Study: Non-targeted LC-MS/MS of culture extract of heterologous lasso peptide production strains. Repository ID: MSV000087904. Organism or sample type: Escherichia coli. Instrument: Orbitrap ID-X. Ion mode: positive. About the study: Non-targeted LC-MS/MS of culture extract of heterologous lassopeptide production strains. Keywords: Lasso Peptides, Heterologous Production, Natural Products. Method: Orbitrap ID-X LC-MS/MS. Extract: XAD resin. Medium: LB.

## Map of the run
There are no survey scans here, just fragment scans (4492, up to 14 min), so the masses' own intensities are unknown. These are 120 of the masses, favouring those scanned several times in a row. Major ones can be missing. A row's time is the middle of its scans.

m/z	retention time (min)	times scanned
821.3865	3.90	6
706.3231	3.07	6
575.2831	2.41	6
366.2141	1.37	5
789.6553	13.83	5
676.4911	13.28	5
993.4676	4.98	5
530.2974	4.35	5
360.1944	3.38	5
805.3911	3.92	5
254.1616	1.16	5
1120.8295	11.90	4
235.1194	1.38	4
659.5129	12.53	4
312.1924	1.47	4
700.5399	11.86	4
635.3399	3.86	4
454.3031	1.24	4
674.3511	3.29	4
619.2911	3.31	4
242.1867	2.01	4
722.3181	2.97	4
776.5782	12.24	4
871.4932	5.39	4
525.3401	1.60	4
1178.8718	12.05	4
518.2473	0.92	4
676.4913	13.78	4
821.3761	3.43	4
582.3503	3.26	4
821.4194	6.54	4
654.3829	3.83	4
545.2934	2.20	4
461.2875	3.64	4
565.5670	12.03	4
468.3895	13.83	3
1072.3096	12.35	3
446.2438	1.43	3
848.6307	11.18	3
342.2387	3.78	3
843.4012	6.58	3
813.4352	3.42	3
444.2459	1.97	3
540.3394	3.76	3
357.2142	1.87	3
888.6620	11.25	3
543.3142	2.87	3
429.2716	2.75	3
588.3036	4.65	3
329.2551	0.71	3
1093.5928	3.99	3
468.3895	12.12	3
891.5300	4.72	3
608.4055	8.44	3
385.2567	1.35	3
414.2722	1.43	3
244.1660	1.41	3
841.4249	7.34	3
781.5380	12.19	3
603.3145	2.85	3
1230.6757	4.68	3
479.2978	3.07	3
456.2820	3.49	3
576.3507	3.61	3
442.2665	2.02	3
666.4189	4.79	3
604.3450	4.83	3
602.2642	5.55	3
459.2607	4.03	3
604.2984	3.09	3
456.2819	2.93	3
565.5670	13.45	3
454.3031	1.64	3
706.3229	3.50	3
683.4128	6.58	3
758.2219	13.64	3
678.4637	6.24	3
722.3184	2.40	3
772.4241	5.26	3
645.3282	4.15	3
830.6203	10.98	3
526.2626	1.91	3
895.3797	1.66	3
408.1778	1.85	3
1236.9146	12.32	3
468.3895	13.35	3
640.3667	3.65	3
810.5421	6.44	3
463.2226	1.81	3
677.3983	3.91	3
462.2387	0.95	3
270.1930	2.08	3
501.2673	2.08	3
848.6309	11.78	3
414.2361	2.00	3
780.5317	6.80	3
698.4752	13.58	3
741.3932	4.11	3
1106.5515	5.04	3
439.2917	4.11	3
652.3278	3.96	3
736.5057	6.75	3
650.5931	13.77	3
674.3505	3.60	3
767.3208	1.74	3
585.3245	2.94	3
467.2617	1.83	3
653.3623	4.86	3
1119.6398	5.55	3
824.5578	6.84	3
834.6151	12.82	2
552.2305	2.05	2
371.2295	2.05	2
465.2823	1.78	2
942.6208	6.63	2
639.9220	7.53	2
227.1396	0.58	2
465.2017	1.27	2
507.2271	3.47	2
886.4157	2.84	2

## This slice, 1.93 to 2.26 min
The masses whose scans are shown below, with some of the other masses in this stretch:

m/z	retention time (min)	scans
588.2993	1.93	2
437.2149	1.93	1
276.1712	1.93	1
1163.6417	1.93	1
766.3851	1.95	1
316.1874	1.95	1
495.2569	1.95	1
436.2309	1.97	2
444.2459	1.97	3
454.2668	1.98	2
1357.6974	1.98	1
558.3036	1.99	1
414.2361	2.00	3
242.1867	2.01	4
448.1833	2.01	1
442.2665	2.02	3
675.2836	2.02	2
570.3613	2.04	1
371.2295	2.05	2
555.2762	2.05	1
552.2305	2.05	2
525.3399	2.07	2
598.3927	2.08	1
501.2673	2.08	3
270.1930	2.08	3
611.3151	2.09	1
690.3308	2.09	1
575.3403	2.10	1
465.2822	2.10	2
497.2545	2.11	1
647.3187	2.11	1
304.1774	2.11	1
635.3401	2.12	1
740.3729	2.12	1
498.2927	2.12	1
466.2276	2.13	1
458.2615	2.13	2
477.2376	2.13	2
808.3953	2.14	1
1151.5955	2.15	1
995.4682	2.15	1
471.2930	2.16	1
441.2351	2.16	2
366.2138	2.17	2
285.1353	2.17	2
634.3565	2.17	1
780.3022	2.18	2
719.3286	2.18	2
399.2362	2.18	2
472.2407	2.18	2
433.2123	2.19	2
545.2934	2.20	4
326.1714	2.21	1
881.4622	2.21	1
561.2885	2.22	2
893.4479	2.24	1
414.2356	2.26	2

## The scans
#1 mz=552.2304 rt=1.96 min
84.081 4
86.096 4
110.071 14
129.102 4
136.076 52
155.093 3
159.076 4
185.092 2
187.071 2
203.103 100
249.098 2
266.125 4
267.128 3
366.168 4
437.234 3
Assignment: [M+H]+ of C24H33N5O10; a weak lead is CC(NC(=O)C(N)CC(=O)O)C(=O)NC(Cc1ccc(O)cc1)C(=O)N1CCCC1C(=O)NC(CO)C(=O)O or something close to it. (p = 0.51). Likely class: Polypeptides.
Possible structures for C24H33N5O10 [M+H]+ (probability): CC(NC(=O)C(N)CC(=O)O)C(=O)NC(Cc1ccc(O)cc1)C(=O)N1CCCC1C(=O)NC(CO)C(=O)O 0.24 | NCC(=O)NC(CCC(=O)O)C(=O)NC(Cc1ccc(O)cc1)C(=O)N1CCCC1C(=O)NC(CO)C(=O)O (in silico) 0.03 | none of these 0.73
Annotated peaks: 203.103 C8H15N2O4+ | 159.076 C6H11N2O3+ | 136.076 C8H10NO+ | 110.071 C5H8N3+ | 84.081 C5H10N+

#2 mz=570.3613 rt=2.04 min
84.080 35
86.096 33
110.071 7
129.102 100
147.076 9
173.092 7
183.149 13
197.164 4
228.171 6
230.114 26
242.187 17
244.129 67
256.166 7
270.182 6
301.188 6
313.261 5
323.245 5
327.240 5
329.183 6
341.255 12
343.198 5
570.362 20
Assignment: Ion formula probably C26H48N7O7+. (p = 0.77).
Annotated peaks: 570.362 C26H48N7O7+ precursor | 343.198 C15H27N4O5+ | 341.255 C17H33N4O3+ | 329.183 C14H25N4O5+ | 323.245 C17H31N4O2+ | 301.188 C13H25N4O4+ | 270.182 C13H24N3O3+ | 256.166 C12H22N3O3+ | 244.129 C10H18N3O4+ | 242.187 C12H24N3O2+ | 230.114 C9H16N3O4+ | 228.171 C11H22N3O2+ | 197.164 C11H21N2O+ | 183.149 C10H19N2O+ | 173.092 C7H13N2O3+ | 147.076 C5H11N2O3+ | 129.102 C6H13N2O+ | 110.071 C5H8N3+ | 86.096 C5H12N+ | 84.080 C5H10N+

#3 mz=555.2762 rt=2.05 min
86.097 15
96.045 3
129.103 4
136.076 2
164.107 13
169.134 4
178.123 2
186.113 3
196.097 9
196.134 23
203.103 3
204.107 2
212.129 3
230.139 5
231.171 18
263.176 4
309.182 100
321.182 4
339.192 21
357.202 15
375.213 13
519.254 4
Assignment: Ion formula probably C23H43N2O13+.

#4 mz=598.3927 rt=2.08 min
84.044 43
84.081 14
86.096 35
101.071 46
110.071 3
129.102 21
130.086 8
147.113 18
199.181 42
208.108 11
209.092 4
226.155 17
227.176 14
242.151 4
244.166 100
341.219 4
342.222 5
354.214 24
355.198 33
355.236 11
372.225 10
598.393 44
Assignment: Ion C28H52N7O7+, likely [M+H]+ of C28H51N7O7; structure open. (p = 1.00).
Annotated peaks: 598.393 C28H52N7O7+ precursor | 372.225 C16H30N5O5+ | 355.236 C19H33NO5+• | 355.198 C16H27N4O5+ | 354.214 C16H28N5O4+ | 341.219 C16H29N4O4+ | 244.166 C11H22N3O3+ | 242.151 C11H20N3O3+ | 227.176 C12H23N2O2+ | 226.155 C11H20N3O2+ | 208.108 C10H14N3O2+ | 199.181 C11H23N2O+ | 147.113 C6H15N2O2+ | 130.086 C6H12NO2+ | 129.102 C6H13N2O+ | 101.071 C4H9N2O+ | 86.096 C5H12N+ | 84.081 C5H10N+ | 84.044 C4H6NO+

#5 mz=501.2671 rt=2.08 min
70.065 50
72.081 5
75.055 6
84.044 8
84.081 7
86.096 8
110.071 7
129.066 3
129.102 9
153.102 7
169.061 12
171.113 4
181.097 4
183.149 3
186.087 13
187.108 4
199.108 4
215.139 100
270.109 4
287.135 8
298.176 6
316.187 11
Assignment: Ion C21H37N6O8+, likely [M+H]+ of C21H36N6O8; structure open. (p = 0.93). Likely class: Carboxylic acids and derivatives.
Possible structures for C21H36N6O8 [M+H]+ (probability): CC(C)C(NC(=O)C1CCCN1C(=O)C(NC(=O)C(CCC(N)=O)NC(=O)CN)C(C)O)C(=O)O (in silico) 0.20 | none of these 0.80
Annotated peaks: 316.187 C14H26N3O5+ | 298.176 C14H24N3O4+ | 287.135 C11H19N4O5+ | 270.109 C11H16N3O5+ | 215.139 C10H19N2O3+ | 199.108 C9H15N2O3+ | 186.087 C7H12N3O3+ | 181.097 C9H13N2O2+ | 171.113 C8H15N2O2+ | 169.061 C7H9N2O3+ | 153.102 C8H13N2O+ | 129.102 C6H13N2O+ | 110.071 C5H8N3+ | 86.096 C5H12N+ | 84.081 C5H10N+ | 84.044 C4H6NO+ | 75.055 C2H7N2O+ | 72.081 C4H10N+ | 70.065 C4H8N+

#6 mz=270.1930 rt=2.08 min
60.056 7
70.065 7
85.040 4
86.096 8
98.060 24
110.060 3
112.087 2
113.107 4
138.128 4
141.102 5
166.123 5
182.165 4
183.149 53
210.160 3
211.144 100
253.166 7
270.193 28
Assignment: Ion C12H24N5O2+, likely [M+H]+ of C12H23N5O2; structure open. (p = 1.00). Likely class: Carboxylic acids and derivatives.
Possible structures for C12H23N5O2 [M+H]+ (probability): cyclo(L-Leu-Arg), CC(C)CC1NC(=O)C(CCCNC(=N)N)NC1=O 0.44 | CCC(C)C1NC(=O)C(CCCNC(=N)N)NC1=O (in silico) 0.07 | none of these 0.49
Annotated peaks: 270.193 C12H24N5O2+ precursor | 253.166 C12H21N4O2+ | 211.144 C11H19N2O2+ | 183.149 C10H19N2O+ | 166.123 C10H16NO+ | 141.102 C7H13N2O+ | 138.128 C9H16N+ | 98.060 C5H8NO+ | 86.096 C5H12N+ | 70.065 C4H8N+

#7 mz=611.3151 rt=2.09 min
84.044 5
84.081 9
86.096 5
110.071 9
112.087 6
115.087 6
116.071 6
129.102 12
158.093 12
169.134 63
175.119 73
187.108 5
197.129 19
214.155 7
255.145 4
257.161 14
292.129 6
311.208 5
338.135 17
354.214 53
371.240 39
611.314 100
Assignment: Low-mass fragments fit 169.134 C9H17N2O+, 158.093 C6H12N3O2+, 129.102 C6H13N2O+, 116.071 C5H10NO2+, 115.087 C5H11N2O+, 112.087 C5H10N3+, 110.071 C5H8N3+, 86.096 C5H12N+, 84.081 C5H10N+, 84.044 C4H6NO+. Candidate ion formulas, none certain: C25H47N4O13+ 0.09. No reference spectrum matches.

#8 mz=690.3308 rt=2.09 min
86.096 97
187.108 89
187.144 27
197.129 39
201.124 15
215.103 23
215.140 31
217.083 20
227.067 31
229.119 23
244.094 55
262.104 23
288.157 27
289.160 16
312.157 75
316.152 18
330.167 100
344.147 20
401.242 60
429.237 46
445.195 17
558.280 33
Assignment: Ion C28H48N7O13+, likely [M+H]+ of C28H47N7O13; structure open. (p = 0.96).
Annotated peaks: 445.195 C20H31NO10+• | 316.152 C14H18N7O2+ | 312.157 C15H18N7O+ | 288.157 C13H18N7O+ | 215.140 C10H19N2O3+ | 201.124 C9H17N2O3+ | 197.129 C10H17N2O2+ | 187.144 C9H19N2O2+ | 187.108 C8H15N2O3+ | 86.096 C5H12N+

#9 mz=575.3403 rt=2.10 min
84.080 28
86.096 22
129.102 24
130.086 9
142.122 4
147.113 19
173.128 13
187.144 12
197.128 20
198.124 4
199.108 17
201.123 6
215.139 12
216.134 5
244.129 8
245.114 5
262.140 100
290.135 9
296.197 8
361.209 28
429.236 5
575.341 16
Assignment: Ion C25H47N6O9+, likely [M+H]+ of C25H46N6O9; structure open. (p = 0.96). Likely class: Polypeptides.
Annotated peaks: 575.341 C25H47N6O9+ precursor | 361.209 C15H29N4O6+ | 296.197 C15H26N3O3+ | 290.135 C11H20N3O6+ | 262.140 C10H20N3O5+ | 244.129 C10H18N3O4+ | 216.134 C9H18N3O3+ | 215.139 C10H19N2O3+ | 201.123 C9H17N2O3+ | 199.108 C9H15N2O3+ | 198.124 C9H16N3O2+ | 197.128 C10H17N2O2+ | 187.144 C9H19N2O2+ | 173.128 C8H17N2O2+ | 147.113 C6H15N2O2+ | 142.122 C8H16NO+ | 130.086 C6H12NO2+ | 129.102 C6H13N2O+ | 86.096 C5H12N+ | 84.080 C5H10N+

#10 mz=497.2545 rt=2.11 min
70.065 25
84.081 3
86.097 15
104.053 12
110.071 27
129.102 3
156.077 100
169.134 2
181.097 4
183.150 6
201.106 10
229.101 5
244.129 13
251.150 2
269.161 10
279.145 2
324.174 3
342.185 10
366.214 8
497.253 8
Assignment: Ion C22H37N6O5S+, likely [M+H]+ of C22H36N6O5S; structure open. (p = 0.97).
Annotated peaks: 497.253 C22H37N6O5S+ precursor | 366.214 C17H28N5O4+ | 342.185 C16H28N3O3S+ | 269.161 C12H21N4O3+ | 244.129 C10H18N3O4+ | 201.106 C9H17N2OS+ | 183.150 C10H19N2O+ | 181.097 C9H13N2O2+ | 156.077 C6H10N3O2+ | 110.071 C5H8N3+ | 104.053 C4H10NS+ | 86.097 C5H12N+ | 70.065 C4H8N+

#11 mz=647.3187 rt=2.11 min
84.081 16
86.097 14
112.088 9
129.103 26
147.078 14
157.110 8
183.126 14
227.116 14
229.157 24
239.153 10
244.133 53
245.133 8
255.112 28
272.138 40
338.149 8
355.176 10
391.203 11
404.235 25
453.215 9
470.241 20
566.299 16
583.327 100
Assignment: Low-mass fragments fit 86.097 C5H12N+, 84.081 C5H10N+. No formula scored well. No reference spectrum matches.

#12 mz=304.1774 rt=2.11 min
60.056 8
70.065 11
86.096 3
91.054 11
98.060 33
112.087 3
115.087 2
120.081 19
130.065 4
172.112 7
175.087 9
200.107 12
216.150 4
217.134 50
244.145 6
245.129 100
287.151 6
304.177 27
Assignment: Likely N=C(N)NCCCC1NC(=O)C(Cc2ccccc2)NC1=O or a close isomer (C15H21N5O2, [M+H]+). (p = 0.75). Likely class: Carboxylic acids and derivatives.
Annotated peaks: 304.177 C15H22N5O2+ precursor | 287.151 C15H19N4O2+ | 245.129 C14H17N2O2+ | 244.145 C14H18N3O+ | 217.134 C13H17N2O+ | 200.107 C13H14NO+ | 175.087 C10H11N2O+ | 172.112 C12H14N+ | 120.081 C8H10N+ | 98.060 C5H8NO+ | 91.054 C7H7+ | 70.065 C4H8N+

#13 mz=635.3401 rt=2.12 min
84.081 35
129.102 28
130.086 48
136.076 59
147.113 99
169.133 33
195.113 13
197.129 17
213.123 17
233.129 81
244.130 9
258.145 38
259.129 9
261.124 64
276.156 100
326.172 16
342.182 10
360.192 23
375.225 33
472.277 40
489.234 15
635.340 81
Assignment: Ion C30H47N6O9+, likely [M+H]+ of C30H46N6O9; structure open. (p = 1.00).
Annotated peaks: 635.340 C30H47N6O9+ precursor | 489.234 C24H33N4O7+ | 472.277 C21H38N5O7+ | 375.225 C16H31N4O6+ | 360.192 C19H26N3O4+ | 342.182 C19H24N3O3+ | 326.172 C15H24N3O5+ | 276.156 C11H22N3O5+ | 261.124 C14H17N2O3+ | 258.145 C11H20N3O4+ | 244.130 C10H18N3O4+ | 233.129 C13H17N2O2+ | 213.123 C10H17N2O3+ | 197.129 C10H17N2O2+ | 195.113 C10H15N2O2+ | 169.133 C9H17N2O+ | 147.113 C6H15N2O2+ | 136.076 C8H10NO+ | 130.086 C6H12NO2+ | 129.102 C6H13N2O+ | 84.081 C5H10N+

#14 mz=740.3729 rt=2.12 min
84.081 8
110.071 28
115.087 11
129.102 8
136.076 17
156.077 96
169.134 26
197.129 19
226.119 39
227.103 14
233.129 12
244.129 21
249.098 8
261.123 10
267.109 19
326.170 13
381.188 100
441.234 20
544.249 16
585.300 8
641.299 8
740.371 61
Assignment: Ion C35H50N9O9+, likely [M+H]+ of C35H49N9O9; structure open. (p = 0.96). Likely class: Carboxylic acids and derivatives.
Possible structures for C35H49N9O9 [M+H]+ (probability): CC(C)C(N)C(=O)N1CCCC1C(=O)NC(Cc1ccc(O)cc1)C(=O)N1CCCC1C(=O)NC(CCC(N)=O)C(=O)NC(Cc1cnc[nH]1)C(=O)O (in silico) 0.10 | none of these 0.90
Annotated peaks: 740.371 C35H50N9O9+ precursor | 585.300 C24H41N8O9+ | 544.249 C20H34N9O9+ | 267.109 C11H15N4O4+ | 261.123 C14H17N2O3+ | 249.098 C11H13N4O3+ | 244.129 C10H18N3O4+ | 233.129 C13H17N2O2+ | 227.103 C10H15N2O4+ | 226.119 C10H16N3O3+ | 197.129 C10H17N2O2+ | 169.134 C9H17N2O+ | 156.077 C6H10N3O2+ | 136.076 C8H10NO+ | 129.102 C6H13N2O+ | 115.087 C5H11N2O+ | 110.071 C5H8N3+ | 84.081 C5H10N+

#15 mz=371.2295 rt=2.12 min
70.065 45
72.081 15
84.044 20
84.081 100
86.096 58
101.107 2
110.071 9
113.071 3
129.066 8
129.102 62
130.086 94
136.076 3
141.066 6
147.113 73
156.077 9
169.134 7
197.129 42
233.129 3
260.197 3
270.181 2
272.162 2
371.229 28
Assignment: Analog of PyroGlu-Pro-Lys (NCCCCC(NC(=O)C1CCCN1C(=O)C1CCC(=O)N1)C(=O)O); mass difference +16.0313, +CH4. (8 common, 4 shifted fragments) So [M+H]+ of C17H30N4O5. The scaffold is a hypothesis.
Annotated peaks: 371.229 C17H31N4O5+ precursor | 260.197 C12H26N3O3+ | 197.129 C10H17N2O2+ | 147.113 C6H15N2O2+ | 130.086 C6H12NO2+ | 129.102 C6H13N2O+ | 101.107 C5H13N2+ | 86.096 C5H12N+ | 84.081 C5H10N+ | 84.044 C4H6NO+ | 70.065 C4H8N+

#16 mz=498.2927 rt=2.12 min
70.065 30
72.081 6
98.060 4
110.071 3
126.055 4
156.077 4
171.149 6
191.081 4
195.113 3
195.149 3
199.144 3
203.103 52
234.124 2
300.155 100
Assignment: Ion C23H40N5O7+, likely [M+H]+ of C23H39N5O7; structure open. (p = 0.99). Likely class: Polypeptides.
Possible structures for C23H39N5O7 [M+H]+ (probability): CC(C)C(N)C(=O)NC(C(=O)N1CCCC1C(=O)N1CCCC1C(=O)NC(CO)C(=O)O)C(C)C (in silico) 0.14 | none of these 0.86
Annotated peaks: 300.155 C13H22N3O5+ | 203.103 C8H15N2O4+ | 171.149 C9H19N2O+ | 156.077 C6H10N3O2+ | 98.060 C5H8NO+ | 72.081 C4H10N+ | 70.065 C4H8N+

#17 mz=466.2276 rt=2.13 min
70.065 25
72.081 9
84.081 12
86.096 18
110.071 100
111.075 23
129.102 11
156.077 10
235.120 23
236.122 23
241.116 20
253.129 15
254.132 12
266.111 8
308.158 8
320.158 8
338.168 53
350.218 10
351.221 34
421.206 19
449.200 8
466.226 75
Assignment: Ion C19H33N5NaO7+, likely [M+Na]+ of C19H33N5O7; structure open. This scan alone may not settle the call. (p = 0.93).
Annotated peaks: 466.226 C19H33N5NaO7+ precursor | 449.200 C19H30N4NaO7+ | 421.206 C18H30N4NaO6+ | 320.158 C14H23N3NaO4+ | 308.158 C13H23N3NaO4+ | 266.111 C10H17N3NaO4+ | 253.129 C11H17N4O3+ | 241.116 C9H18N2NaO4+ | 235.120 C11H15N4O2+ | 156.077 C6H10N3O2+ | 129.102 C6H13N2O+ | 110.071 C5H8N3+ | 86.096 C5H12N+ | 84.081 C5H10N+ | 72.081 C4H10N+ | 70.065 C4H8N+

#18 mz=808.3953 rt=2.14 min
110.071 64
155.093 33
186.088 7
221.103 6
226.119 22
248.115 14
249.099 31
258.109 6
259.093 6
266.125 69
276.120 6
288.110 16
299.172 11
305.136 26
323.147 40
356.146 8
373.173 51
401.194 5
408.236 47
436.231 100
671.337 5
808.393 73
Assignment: Low-mass fragments fit 155.093 C6H11N4O+, 110.071 C5H8N3+. No formula scored well. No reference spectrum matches.

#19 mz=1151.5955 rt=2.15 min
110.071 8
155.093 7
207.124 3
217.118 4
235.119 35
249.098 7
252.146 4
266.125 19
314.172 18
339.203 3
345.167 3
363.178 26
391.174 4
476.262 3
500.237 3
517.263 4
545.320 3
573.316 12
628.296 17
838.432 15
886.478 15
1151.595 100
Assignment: Low-mass fragments fit 155.093 C6H11N4O+, 110.071 C5H8N3+. No formula scored well. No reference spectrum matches.

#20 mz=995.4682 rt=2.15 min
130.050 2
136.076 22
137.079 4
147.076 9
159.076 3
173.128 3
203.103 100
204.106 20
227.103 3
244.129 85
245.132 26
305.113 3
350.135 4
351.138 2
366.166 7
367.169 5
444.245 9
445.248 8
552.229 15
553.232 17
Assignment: Low-mass fragments fit 147.076 C5H11N2O3+, 136.076 C8H10NO+. No formula scored well. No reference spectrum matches.

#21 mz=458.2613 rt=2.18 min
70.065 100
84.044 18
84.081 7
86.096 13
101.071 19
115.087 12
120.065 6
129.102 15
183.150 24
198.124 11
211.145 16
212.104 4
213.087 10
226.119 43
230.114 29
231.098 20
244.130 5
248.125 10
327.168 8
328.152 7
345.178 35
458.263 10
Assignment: Ion C20H36N5O7+, likely [M+H]+ of C20H35N5O7; structure open. (p = 1.00). Likely class: Polypeptides.
Annotated peaks: 458.263 C20H36N5O7+ precursor | 248.125 C9H18N3O5+ | 244.130 C10H18N3O4+ | 231.098 C9H15N2O5+ | 230.114 C9H16N3O4+ | 226.119 C10H16N3O3+ | 213.087 C9H13N2O4+ | 211.145 C11H19N2O2+ | 198.124 C9H16N3O2+ | 183.150 C10H19N2O+ | 129.102 C6H13N2O+ | 120.065 C4H10NO3+ | 115.087 C5H11N2O+ | 101.071 C4H9N2O+ | 86.096 C5H12N+ | 84.081 C5H10N+ | 84.044 C4H6NO+ | 70.065 C4H8N+

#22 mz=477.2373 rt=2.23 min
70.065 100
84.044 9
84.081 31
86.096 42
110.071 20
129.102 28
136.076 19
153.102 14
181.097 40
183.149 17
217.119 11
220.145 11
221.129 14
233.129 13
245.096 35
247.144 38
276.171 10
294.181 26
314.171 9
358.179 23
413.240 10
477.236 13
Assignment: Low-mass fragments fit 153.102 C8H13N2O+, 136.076 C8H10NO+, 129.102 C6H13N2O+, 110.071 C5H8N3+, 86.096 C5H12N+, 84.081 C5H10N+, 84.044 C4H6NO+, 70.065 C4H8N+. Candidate ion formulas, none certain: C20H37N4O7S+ 0.12. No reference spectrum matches.

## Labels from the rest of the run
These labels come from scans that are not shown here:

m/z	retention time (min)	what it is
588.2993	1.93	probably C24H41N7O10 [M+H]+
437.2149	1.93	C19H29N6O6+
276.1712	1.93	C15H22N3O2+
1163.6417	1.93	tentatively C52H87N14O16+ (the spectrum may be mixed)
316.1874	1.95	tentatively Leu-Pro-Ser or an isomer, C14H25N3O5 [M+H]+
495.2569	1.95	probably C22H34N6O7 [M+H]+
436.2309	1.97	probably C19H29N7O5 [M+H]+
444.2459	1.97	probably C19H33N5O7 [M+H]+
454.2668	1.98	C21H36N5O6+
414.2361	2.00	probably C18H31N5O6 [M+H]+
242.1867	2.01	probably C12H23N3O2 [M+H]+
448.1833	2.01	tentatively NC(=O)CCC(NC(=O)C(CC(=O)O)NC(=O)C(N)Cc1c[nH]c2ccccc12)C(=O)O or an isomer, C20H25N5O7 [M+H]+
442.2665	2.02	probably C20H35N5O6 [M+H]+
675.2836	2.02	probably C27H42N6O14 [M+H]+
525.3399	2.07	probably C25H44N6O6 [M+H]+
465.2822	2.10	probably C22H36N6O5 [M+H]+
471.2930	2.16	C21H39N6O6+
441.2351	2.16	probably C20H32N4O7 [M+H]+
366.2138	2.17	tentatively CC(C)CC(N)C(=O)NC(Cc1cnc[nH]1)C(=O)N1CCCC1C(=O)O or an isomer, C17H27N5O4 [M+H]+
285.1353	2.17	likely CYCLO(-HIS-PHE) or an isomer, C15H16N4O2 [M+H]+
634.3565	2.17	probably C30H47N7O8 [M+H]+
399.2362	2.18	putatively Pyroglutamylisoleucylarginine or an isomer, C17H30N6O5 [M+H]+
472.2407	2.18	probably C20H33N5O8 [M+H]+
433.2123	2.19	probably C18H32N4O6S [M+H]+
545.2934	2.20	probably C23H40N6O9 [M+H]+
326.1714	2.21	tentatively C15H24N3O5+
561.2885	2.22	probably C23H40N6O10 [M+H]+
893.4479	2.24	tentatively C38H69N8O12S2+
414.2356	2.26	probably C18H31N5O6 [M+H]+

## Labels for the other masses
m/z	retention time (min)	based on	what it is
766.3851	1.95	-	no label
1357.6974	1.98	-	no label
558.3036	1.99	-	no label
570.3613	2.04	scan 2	tentatively C26H48N7O7+
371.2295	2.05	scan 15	probably C17H30N4O5 [M+H]+
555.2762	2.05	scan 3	tentatively C23H43N2O13+
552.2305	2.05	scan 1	tentatively CC(NC(=O)C(N)CC(=O)O)C(=O)NC(Cc1ccc(O)cc1)C(=O)N1CCCC1C(=O)NC(CO)C(=O)O or an isomer, C24H33N5O10 [M+H]+
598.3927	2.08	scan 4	probably C28H51N7O7 [M+H]+
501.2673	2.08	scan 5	probably C21H36N6O8 [M+H]+
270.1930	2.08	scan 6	probably C12H23N5O2 [M+H]+
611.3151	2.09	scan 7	no label
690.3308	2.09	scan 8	probably C28H47N7O13 [M+H]+
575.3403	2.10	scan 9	probably C25H46N6O9 [M+H]+
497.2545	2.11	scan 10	probably C22H36N6O5S [M+H]+
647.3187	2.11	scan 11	no label
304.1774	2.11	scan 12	likely N=C(N)NCCCC1NC(=O)C(Cc2ccccc2)NC1=O or an isomer, C15H21N5O2 [M+H]+
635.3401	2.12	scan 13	probably C30H46N6O9 [M+H]+
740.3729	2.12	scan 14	probably C35H49N9O9 [M+H]+
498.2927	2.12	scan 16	probably C23H39N5O7 [M+H]+
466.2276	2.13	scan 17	probably C19H33N5O7 [M+Na]+
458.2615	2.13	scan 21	probably C20H35N5O7 [M+H]+
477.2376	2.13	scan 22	no label
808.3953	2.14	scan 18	no label
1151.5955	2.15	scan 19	no label
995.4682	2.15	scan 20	no label
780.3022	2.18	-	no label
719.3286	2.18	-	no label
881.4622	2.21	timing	probably [2M+H]+ of the molecule that gives 441.2351 (C20H32N4O7)

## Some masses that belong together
- At 2.16 min, 2 masses probably come from one molecule, C20H32N4O7: 441.2351 [M+H]+ and 881.4622 [2M+H]+.